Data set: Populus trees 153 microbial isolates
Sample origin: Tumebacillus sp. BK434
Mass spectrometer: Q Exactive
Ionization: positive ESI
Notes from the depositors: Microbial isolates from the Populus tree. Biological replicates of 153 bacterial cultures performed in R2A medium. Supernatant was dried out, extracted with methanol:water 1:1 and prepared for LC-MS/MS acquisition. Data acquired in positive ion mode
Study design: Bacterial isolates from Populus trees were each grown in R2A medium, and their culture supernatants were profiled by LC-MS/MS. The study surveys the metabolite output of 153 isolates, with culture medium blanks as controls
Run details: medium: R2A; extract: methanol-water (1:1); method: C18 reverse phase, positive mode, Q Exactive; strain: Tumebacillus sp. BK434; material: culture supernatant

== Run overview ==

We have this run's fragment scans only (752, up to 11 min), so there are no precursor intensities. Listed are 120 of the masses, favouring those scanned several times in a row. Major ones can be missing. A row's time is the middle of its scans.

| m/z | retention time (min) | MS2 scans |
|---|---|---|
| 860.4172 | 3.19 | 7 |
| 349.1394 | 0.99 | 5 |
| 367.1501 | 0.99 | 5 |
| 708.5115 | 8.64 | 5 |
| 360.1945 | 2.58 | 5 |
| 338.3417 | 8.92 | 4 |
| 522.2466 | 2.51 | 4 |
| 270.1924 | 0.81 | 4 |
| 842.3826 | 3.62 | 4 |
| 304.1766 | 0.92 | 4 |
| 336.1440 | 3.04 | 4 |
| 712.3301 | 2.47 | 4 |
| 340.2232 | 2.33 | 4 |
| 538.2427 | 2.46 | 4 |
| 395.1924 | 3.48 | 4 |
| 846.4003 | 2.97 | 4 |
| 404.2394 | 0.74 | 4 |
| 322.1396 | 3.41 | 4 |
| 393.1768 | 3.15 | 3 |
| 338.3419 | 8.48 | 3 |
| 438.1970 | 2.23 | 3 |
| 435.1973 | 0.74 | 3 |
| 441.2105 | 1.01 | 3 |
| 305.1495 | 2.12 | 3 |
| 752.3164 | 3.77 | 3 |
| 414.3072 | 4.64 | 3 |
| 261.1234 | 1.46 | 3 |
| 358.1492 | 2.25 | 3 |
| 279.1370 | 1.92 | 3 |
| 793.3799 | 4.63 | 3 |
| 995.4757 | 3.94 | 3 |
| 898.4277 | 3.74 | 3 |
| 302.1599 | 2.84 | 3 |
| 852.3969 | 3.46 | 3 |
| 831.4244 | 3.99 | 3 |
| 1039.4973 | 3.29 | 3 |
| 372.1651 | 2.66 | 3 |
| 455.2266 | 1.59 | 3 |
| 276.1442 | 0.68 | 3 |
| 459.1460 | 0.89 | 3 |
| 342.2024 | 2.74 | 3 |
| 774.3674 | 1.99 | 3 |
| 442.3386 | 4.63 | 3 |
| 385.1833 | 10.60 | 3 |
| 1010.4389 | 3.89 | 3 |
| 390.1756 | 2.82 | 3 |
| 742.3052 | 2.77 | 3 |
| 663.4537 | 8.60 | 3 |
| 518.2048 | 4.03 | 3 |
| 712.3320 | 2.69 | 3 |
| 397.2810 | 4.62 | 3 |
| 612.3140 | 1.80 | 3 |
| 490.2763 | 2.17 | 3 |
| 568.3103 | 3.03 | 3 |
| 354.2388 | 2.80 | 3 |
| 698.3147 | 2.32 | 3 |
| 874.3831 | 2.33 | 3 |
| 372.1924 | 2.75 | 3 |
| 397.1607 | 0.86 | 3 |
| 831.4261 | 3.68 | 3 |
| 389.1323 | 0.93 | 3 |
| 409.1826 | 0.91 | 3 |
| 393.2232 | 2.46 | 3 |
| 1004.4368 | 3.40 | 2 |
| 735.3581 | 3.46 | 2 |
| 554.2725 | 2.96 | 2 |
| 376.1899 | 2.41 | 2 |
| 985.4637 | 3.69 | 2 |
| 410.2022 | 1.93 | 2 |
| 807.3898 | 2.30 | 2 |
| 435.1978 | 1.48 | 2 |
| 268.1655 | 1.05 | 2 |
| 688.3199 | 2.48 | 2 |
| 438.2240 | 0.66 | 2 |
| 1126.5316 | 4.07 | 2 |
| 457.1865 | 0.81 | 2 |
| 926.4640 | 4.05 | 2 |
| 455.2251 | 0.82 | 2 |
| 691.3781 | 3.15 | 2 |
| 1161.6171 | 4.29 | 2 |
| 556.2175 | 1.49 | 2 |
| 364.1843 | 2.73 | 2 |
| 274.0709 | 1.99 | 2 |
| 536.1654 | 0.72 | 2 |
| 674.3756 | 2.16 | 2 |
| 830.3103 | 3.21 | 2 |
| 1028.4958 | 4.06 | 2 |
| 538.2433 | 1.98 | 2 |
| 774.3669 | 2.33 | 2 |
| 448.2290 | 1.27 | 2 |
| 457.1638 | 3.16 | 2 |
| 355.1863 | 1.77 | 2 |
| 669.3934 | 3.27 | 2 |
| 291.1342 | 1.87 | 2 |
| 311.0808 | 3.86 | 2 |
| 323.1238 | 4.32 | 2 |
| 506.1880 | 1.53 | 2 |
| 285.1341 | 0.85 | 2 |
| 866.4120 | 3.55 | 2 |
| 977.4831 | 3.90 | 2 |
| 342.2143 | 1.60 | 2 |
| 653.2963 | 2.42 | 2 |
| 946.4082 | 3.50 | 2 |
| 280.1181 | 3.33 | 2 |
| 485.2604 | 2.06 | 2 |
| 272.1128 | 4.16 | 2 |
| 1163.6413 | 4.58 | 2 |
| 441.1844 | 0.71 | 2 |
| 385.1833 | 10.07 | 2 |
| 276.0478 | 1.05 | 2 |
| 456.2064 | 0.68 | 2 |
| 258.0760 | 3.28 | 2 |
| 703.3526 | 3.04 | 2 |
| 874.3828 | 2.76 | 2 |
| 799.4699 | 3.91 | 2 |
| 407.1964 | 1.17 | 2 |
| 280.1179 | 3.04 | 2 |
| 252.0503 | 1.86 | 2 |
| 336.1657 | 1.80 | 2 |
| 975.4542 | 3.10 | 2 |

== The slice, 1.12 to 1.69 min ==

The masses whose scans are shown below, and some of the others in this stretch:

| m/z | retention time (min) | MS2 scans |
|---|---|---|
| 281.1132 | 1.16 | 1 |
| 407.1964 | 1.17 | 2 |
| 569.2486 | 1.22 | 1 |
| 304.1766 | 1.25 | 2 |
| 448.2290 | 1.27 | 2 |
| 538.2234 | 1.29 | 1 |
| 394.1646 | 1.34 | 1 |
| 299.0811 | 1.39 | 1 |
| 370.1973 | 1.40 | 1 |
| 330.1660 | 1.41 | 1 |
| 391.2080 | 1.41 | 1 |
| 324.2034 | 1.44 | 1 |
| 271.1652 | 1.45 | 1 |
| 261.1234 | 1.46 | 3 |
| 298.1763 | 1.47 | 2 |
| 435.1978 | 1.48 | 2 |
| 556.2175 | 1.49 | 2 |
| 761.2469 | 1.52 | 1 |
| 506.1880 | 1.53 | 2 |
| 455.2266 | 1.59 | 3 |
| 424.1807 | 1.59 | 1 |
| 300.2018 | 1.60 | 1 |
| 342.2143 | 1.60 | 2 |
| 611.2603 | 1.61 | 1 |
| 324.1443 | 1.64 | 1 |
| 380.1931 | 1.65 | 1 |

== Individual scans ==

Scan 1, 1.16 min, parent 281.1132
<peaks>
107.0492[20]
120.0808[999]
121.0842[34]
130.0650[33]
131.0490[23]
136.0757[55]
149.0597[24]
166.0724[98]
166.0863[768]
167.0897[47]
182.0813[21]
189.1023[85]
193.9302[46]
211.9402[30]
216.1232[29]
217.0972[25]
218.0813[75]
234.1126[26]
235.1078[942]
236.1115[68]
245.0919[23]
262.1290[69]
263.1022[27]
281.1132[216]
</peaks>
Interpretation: [M+H]+ of C13H16N2O5; probably Asp-Phe, NC(CC(=O)O)C(=O)NC(Cc1ccccc1)C(=O)O or a near isomer.
Annotated peaks: 120.0808: C8H10N+ (loss of C5H7NO5); 136.0757: C8H10NO+ (loss of C5H7NO4); 166.0863: C9H12NO2+ (loss of C4H5NO3); 189.1023: C11H13N2O+ (loss of C2H4O4); 218.0813: C12H12NO3+ (loss of CH5NO2); 235.1078: C12H15N2O3+ (loss of CH2O2); 281.1132: C13H17N2O5+ precursor

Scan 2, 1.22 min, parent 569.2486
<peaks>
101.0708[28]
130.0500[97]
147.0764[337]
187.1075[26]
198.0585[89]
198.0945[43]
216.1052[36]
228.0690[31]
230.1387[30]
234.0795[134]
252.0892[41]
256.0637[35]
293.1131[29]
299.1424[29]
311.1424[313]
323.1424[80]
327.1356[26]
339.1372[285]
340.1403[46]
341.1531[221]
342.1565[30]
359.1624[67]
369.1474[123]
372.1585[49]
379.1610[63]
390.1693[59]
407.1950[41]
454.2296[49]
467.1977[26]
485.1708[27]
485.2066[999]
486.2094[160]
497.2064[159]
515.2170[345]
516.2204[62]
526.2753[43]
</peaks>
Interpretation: Neutral losses: 3 H2O to 515.2170. Small ions: 147.0764 C5H11N2O3+, 130.0500 C5H8NO3+. Formula: undetermined. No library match.

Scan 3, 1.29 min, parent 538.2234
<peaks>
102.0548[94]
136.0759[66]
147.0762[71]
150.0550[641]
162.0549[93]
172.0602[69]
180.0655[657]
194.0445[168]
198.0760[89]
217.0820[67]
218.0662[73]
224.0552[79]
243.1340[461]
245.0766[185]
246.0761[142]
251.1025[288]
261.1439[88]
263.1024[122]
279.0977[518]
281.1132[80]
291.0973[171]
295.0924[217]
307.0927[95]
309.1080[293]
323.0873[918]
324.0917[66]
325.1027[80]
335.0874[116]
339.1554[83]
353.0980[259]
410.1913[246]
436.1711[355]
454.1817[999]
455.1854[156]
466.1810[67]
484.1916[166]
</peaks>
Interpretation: Neutral losses: 3 H2O to 484.1916. Small ions: 147.0762 C5H11N2O3+, 136.0759 C8H10NO+, 102.0548 C4H8NO2+. Formula: undetermined. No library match.

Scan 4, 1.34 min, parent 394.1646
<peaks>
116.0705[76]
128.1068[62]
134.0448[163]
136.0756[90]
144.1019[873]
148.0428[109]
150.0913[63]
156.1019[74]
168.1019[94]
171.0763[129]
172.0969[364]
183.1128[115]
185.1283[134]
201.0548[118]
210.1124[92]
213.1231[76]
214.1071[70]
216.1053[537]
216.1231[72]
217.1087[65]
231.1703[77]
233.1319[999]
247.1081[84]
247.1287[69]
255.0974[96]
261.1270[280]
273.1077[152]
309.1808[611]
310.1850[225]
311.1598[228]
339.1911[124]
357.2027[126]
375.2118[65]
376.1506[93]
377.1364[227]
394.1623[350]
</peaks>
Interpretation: Likely formula C15H27N3O7S ([M+H]+, ion C15H28N3O7S+).
Annotated peaks: 116.0705: C5H10NO2+; 128.1068: C7H14NO+; 134.0448: C4H8NO4+; 136.0756: C8H10NO+; 144.1019: C7H14NO2+; 148.0428: C5H10NO2S+; 150.0913: C9H12NO+; 156.1019: C8H14NO2+; 168.1019: C9H14NO2+; 171.0763: C7H11N2O3+; 172.0969: C8H14NO3+; 183.1128: C9H15N2O2+; 185.1283: C9H17N2O2+; 210.1124: C11H16NO3+ (loss of C4H12N2O4S); 213.1231: C10H17N2O3+ (loss of C5H11NO4S); 214.1071: C10H16NO4+ (loss of C5H12N2O3S); 216.1053: C10H18NO2S+ (loss of C5H10N2O5); 216.1231: C10H18NO4+ (loss of C5H10N2O3S); 231.1703: C11H23N2O3+ (loss of C4H5NO4S); 233.1319: C10H21N2O2S+ (loss of C5H7NO5); 247.1081: C13H15N2O3+; 247.1287: C10H19N2O5+ (loss of C5H9NO2S); 255.0974: C11H15N2O5+; 261.1270: C11H21N2O3S+ (loss of C4H7NO4); 273.1077: C11H17N2O6+ (loss of C4H11NOS); 311.1598: C15H23N2O5+; 394.1623: C15H28N3O7S+ precursor

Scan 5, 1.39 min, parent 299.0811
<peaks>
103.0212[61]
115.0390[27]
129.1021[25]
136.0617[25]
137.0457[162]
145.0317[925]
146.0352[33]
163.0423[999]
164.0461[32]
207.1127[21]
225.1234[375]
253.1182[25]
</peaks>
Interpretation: Tentatively 5'-Methylthioinosine, CSCC1OC(n2cnc3c(=O)[nH]cnc32)C(O)C1O or a related isomer (C11H14N4O4S, [M+H]+).
Annotated peaks: 103.0212: C4H7OS+ (loss of C7H8N4O3); 137.0457: C5H5N4O+ (loss of C6H10O3S); 145.0317: C6H9O2S+ (loss of C5H6N4O2); 163.0423: C6H11O3S+ (loss of C5H4N4O)
Candidates for C11H14N4O4S [M+H]+, with the chance of each: 5'-Methylthioinosine, CSCC1OC(n2cnc3c(=O)[nH]cnc32)C(O)C1O (26%); CSC1OC(Cn2cnc3c(=O)[nH]cnc32)C(O)C1O (4%); CSC1C(O)C(CO)OC1n1cnc2c(=O)[nH]cnc21 (3%); other (67%)

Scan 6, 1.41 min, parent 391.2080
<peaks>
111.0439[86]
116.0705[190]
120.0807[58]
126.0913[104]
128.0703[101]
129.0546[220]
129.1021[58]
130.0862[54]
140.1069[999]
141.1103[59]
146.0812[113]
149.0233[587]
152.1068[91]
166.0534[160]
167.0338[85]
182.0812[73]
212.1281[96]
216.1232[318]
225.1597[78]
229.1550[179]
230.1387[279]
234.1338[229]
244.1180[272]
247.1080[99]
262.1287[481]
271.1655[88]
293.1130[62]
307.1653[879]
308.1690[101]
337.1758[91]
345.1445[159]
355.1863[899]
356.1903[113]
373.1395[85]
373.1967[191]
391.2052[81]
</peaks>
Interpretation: Likely formula C17H30N2O8 ([M+H]+, ion C17H31N2O8+). Class: Carboxylic acids and derivatives. This scan alone may not settle the call.
Annotated peaks: 111.0439: C6H7O2+; 116.0705: C5H10NO2+; 120.0807: C8H10N+; 126.0913: C7H12NO+; 128.0703: C6H10NO2+; 129.0546: C6H9O3+; 129.1021: C6H13N2O+; 130.0862: C6H12NO2+; 140.1069: C8H14NO+; 146.0812: C6H12NO3+; 149.0233: C8H5O3+; 152.1068: C9H14NO+; 166.0534: C11H6N2+•; 167.0338: C8H7O4+; 182.0812: C9H12NO3+; 212.1281: C11H18NO3+ (loss of C6H13NO5); 216.1232: C10H18NO4+ (loss of C7H13NO4); 225.1597: C12H21N2O2+ (loss of C5H10O6); 229.1550: C11H21N2O3+ (loss of C6H10O5); 230.1387: C11H20NO4+ (loss of C6H11NO4); 234.1338: C10H20NO5+ (loss of C7H11NO3); 244.1180: C11H18NO5+ (loss of C6H13NO3); 262.1287: C11H20NO6+ (loss of C6H11NO2); 271.1655: C13H23N2O4+ (loss of C4H8O4); 293.1130: C14H17N2O5+; 307.1653: C16H23N2O4+; 337.1758: C17H25N2O5+ (loss of 3 H2O); 355.1863: C17H27N2O6+ (loss of 2 H2O); 373.1967: C17H29N2O7+ (loss of H2O); 391.2052: C17H31N2O8+ precursor
Candidates for C17H30N2O8 [M+H]+, with the chance of each: CC(C)CC(NCC(=O)C(O)C(O)C(O)CO)C(=O)N1CCCC1C(=O)O (in silico) (13%); other (87%)

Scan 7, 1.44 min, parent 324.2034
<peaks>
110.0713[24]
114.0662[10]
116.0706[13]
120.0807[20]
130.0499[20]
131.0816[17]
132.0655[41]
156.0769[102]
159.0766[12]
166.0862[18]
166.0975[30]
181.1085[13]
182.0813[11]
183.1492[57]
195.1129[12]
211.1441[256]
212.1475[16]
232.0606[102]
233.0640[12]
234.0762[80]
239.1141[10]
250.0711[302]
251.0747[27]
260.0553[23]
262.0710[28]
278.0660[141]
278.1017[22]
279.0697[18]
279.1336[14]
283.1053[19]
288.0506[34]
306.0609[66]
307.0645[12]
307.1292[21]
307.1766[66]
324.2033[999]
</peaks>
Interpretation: Neutral losses: NH3 to 307.1766. Small ions: 166.0975 C8H12N3O+, 156.0769 C6H10N3O2+, 132.0655 C5H10NO3+, 131.0816 C5H11N2O2+, 120.0807 C8H10N+, 110.0713 C5H8N3+. Formula: undetermined. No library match.

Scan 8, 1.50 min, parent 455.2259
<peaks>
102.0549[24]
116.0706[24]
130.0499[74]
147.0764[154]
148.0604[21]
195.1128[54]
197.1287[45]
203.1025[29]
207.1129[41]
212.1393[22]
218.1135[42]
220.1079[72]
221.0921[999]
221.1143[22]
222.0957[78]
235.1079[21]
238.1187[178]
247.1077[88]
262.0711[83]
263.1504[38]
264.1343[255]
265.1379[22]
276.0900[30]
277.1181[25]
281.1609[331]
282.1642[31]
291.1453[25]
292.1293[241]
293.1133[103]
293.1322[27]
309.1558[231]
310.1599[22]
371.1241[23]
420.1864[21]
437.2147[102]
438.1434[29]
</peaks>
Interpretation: Neutral losses: H2O to 437.2147. Small ions: 147.0764 C5H11N2O3+, 130.0499 C5H8NO3+. Formula candidates: C19H31N6O7+, score 0.26. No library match.

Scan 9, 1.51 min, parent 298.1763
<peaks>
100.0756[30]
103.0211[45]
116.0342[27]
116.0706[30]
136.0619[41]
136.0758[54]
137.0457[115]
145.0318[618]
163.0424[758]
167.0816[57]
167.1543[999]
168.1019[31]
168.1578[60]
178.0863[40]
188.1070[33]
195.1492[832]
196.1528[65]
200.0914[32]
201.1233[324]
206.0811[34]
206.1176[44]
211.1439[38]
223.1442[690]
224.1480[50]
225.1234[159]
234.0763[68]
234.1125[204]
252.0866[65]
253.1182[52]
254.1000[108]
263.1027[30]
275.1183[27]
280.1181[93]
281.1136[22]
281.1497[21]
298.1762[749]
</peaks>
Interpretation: Ion formula probably C14H24N3O4+.
Annotated peaks: 136.0758: C8H10NO+ (loss of C6H14N2O3); 167.0816: C8H11N2O2+ (loss of C6H13NO2); 167.1543: C10H19N2+ (loss of C4H5NO4); 178.0863: C10H12NO2+ (loss of C4H12N2O2); 195.1492: C11H19N2O+ (loss of C3H5NO3); 201.1233: C9H17N2O3+ (loss of C5H7NO); 206.1176: C12H16NO2+ (loss of C2H8N2O2); 223.1442: C12H19N2O2+ (loss of C2H5NO2); 225.1234: C11H17N2O3+ (loss of C3H7NO); 234.1125: C13H16NO3+; 253.1182: C12H17N2O4+ (loss of C2H7N); 298.1762: C14H24N3O4+ precursor

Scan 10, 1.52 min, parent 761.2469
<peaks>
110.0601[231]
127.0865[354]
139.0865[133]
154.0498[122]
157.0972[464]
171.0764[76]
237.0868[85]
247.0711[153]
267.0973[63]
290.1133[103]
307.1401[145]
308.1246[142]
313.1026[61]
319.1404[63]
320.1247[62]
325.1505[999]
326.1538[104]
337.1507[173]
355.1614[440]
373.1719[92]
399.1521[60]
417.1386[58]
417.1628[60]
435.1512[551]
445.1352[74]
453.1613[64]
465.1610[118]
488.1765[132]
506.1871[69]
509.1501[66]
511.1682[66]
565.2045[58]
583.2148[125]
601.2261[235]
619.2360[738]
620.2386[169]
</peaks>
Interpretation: Small ions: 171.0764 C7H11N2O3+, 157.0972 C7H13N2O2+, 154.0498 C7H8NO3+, 139.0865 C7H11N2O+, 127.0865 C6H11N2O+, 110.0601 C6H8NO+. Formula: undetermined. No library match.

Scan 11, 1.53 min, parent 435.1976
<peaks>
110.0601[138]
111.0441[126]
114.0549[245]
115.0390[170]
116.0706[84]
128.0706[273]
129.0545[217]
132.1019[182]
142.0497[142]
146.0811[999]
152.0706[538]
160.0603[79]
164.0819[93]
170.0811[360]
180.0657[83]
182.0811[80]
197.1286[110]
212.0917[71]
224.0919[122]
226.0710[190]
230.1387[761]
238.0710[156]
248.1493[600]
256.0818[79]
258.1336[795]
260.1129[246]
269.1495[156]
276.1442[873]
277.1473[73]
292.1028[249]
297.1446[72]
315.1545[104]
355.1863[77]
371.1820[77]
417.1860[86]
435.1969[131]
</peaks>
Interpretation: Ion formula probably C18H31N2O10+. This scan alone may not settle the call.
Annotated peaks: 110.0601: C6H8NO+; 111.0441: C6H7O2+; 114.0549: C5H8NO2+; 115.0390: C5H7O3+; 116.0706: C5H10NO2+; 128.0706: C6H10NO2+; 129.0545: C6H9O3+; 132.1019: C6H14NO2+; 142.0497: C6H8NO3+; 146.0811: C6H12NO3+; 152.0706: C8H10NO2+; 160.0603: C6H10NO4+; 170.0811: C8H12NO3+; 180.0657: C9H10NO3+; 182.0811: C9H12NO3+; 197.1286: C10H17N2O2+; 212.0917: C10H14NO4+; 224.0919: C11H14NO4+; 226.0710: C10H12NO5+; 230.1387: C11H20NO4+; 238.0710: C11H12NO5+; 248.1493: C11H22NO5+ (loss of C7H9NO5); 256.0818: C11H14NO6+ (loss of C7H17NO4); 258.1336: C12H20NO5+ (loss of C6H11NO5); 260.1129: C11H18NO6+ (loss of C7H13NO4); 269.1495: C13H21N2O4+ (loss of C5H10O6); 276.1442: C12H22NO6+ (loss of C6H9NO4); 292.1028: C11H18NO8+ (loss of C7H13NO2); 297.1446: C14H21N2O5+ (loss of C4H10O5); 315.1545: C14H23N2O6+ (loss of C4H8O4); 355.1863: C17H27N2O6+ (loss of CH4O4); 371.1820: C17H27N2O7+ (loss of CH2O2 + H2O); 417.1860: C18H29N2O9+ (loss of H2O); 435.1969: C18H31N2O10+ precursor

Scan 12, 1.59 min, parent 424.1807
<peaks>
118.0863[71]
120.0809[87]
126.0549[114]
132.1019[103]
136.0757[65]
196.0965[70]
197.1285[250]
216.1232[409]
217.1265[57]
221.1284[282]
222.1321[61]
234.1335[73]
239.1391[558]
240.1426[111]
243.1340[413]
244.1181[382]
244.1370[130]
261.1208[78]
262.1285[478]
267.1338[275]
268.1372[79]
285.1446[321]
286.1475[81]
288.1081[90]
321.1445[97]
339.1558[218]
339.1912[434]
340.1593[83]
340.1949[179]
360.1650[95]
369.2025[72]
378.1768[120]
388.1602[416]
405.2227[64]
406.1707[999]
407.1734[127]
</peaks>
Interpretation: Neutral losses: H2O to 406.1707, 2 H2O to 388.1602, C6H10O5 to 262.1285, C6H12O6 to 244.1181. Small ions: 136.0757 C8H10NO+, 132.1019 C6H14NO2+, 126.0549 C6H8NO2+, 120.0809 C8H10N+, 118.0863 C5H12NO2+. Formula: undetermined. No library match.

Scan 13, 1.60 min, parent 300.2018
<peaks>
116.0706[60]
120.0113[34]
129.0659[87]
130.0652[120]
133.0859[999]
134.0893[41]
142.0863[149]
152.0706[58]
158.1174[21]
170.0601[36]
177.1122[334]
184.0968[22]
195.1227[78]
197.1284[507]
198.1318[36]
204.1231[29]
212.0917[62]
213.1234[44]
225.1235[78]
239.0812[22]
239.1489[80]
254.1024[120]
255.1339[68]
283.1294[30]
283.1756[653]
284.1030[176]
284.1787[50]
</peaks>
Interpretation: Tentatively Hexaethylene glycol, OCCOCCOCCOCCOCCOCCO or a related isomer (C12H26O7, [M+NH4]+).
Annotated peaks: 133.0859: C6H13O3+; 152.0706: C8H10NO2+; 195.1227: C8H19O5+ (loss of C4H11NO2); 239.1489: C10H23O6+ (loss of C2H7NO); 283.1756: C12H27O7+ (loss of NH3)
Candidates for C12H26O7 [M+NH4]+, with the chance of each: Hexaethylene glycol, OCCOCCOCCOCCOCCOCCO (47%); other (53%)

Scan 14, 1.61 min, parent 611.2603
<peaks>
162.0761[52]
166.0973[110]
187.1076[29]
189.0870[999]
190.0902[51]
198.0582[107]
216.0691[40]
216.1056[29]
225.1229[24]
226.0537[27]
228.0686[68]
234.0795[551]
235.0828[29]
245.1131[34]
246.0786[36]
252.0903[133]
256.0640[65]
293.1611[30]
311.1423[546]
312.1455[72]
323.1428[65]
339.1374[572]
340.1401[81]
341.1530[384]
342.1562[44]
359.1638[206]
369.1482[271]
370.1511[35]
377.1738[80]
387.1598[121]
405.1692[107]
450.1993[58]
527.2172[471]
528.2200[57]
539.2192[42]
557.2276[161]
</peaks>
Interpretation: Neutral losses: 3 H2O to 557.2276. Small ions: 166.0973 C8H12N3O+. Formula candidates: C32H39N2O10+, score 0.25. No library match.

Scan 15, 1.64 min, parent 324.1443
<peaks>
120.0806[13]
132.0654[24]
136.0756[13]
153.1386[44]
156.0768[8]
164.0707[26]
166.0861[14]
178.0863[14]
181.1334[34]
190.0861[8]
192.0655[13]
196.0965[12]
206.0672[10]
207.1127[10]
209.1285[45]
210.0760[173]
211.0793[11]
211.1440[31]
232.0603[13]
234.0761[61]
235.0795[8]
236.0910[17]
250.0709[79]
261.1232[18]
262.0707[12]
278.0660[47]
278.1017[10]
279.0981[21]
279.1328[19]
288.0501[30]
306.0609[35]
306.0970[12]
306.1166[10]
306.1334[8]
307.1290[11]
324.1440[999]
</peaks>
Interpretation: Ion formula probably C16H22NO6+. This spectrum alone may not be enough to confirm it.
Annotated peaks: 120.0806: C8H10N+; 132.0654: C5H10NO3+ (loss of C11H12O3); 136.0756: C8H10NO+ (loss of C8H12O5); 164.0707: C9H10NO2+ (loss of C7H12O4); 166.0861: C9H12NO2+ (loss of C7H10O4); 178.0863: C10H12NO2+ (loss of C6H10O4); 190.0861: C11H12NO2+ (loss of C5H10O4); 192.0655: C10H10NO3+ (loss of C6H12O3); 196.0965: C10H14NO3+ (loss of C6H8O3); 210.0760: C10H12NO4+ (loss of C6H10O2); 234.0761: C12H12NO4+ (loss of C4H10O2); 236.0910: C12H14NO4+ (loss of C4H8O2); 250.0709: C12H12NO5+ (loss of C4H10O); 262.0707: C13H12NO5+; 278.1017: C14H16NO5+ (loss of C2H6O); 306.1334: C16H20NO5+ (loss of H2O); 324.1440: C16H22NO6+ precursor

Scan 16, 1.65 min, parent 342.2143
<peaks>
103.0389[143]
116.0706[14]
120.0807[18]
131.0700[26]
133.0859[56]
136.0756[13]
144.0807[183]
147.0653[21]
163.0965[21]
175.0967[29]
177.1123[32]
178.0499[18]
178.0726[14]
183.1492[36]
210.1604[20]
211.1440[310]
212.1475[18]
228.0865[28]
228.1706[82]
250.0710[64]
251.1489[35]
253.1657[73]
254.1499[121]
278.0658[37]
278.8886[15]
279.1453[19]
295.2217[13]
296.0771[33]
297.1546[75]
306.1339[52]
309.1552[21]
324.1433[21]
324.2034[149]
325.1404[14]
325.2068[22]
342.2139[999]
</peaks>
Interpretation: The ion is C15H28N5O4+. This scan alone may not settle the call.
Annotated peaks: 103.0389: C4H7O3+; 116.0706: C5H10NO2+; 120.0807: C8H10N+; 131.0700: C6H11O3+; 136.0756: C8H10NO+; 144.0807: C10H10N+; 147.0653: C6H11O4+ (loss of C9H17N5); 163.0965: C7H15O4+ (loss of C8H13N5); 175.0967: C8H15O4+ (loss of C7H13N5); 178.0499: C9H8NO3+; 178.0726: C7H8N5O+; 183.1492: C10H19N2O+ (loss of C5H9N3O3); 210.1604: C11H20N3O+ (loss of C4H8N2O3); 211.1440: C11H19N2O2+ (loss of C4H9N3O2); 228.1706: C11H22N3O2+ (loss of C4H6N2O2); 253.1657: C12H21N4O2+ (loss of C3H7NO2); 254.1499: C12H20N3O3+ (loss of C3H8N2O); 279.1453: C13H19N4O3+; 324.2034: C15H26N5O3+ (loss of H2O); 342.2139: C15H28N5O4+ precursor

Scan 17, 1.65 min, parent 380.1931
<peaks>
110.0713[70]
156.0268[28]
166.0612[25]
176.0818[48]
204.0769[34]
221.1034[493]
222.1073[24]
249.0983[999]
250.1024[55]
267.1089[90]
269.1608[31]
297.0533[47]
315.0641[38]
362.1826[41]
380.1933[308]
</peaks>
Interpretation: Likely formula C17H25N5O5 ([M+H]+, ion C17H26N5O5+). Class: Polypeptides.
Annotated peaks: 110.0713: C5H8N3+; 176.0818: C9H10N3O+; 221.1034: C10H13N4O2+ (loss of C7H13NO3); 249.0983: C11H13N4O3+ (loss of C6H13NO2); 267.1089: C11H15N4O4+ (loss of C6H11NO); 362.1826: C17H24N5O4+ (loss of H2O); 380.1933: C17H26N5O5+ precursor

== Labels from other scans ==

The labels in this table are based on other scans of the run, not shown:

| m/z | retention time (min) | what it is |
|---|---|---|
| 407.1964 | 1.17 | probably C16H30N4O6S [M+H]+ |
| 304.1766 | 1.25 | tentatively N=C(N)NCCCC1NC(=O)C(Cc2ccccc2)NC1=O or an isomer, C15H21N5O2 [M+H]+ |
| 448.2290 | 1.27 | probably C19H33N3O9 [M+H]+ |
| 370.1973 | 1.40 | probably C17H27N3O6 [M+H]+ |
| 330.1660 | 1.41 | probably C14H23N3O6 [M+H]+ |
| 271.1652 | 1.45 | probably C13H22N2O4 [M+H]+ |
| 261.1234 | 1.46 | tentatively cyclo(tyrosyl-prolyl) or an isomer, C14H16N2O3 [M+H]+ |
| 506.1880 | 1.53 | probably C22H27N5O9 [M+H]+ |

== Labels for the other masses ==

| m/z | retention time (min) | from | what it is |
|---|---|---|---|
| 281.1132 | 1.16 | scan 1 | likely Asp-Phe or an isomer, C13H16N2O5 [M+H]+ |
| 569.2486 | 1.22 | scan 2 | unknown |
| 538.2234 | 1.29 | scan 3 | unknown |
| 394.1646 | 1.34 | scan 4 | probably C15H27N3O7S [M+H]+ |
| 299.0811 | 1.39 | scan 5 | tentatively 5'-Methylthioinosine or an isomer, C11H14N4O4S [M+H]+ |
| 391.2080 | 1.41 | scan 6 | probably C17H30N2O8 [M+H]+ |
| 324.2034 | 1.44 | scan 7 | unknown |
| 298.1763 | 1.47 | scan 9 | tentatively C14H24N3O4+ |
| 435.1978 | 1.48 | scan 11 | tentatively C18H31N2O10+ |
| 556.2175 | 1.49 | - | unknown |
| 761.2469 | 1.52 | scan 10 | unknown |
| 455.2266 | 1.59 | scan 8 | unknown |
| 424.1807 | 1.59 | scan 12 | unknown |
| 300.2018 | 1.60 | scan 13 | tentatively Hexaethylene glycol or an isomer, C12H26O7 [M+NH4]+, usually a lab contaminant |
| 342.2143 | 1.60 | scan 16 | probably C15H28N5O4+ |
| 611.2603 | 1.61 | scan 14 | unknown |
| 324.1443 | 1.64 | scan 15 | tentatively C16H22NO6+ |
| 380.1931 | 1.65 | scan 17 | probably C17H25N5O5 [M+H]+ |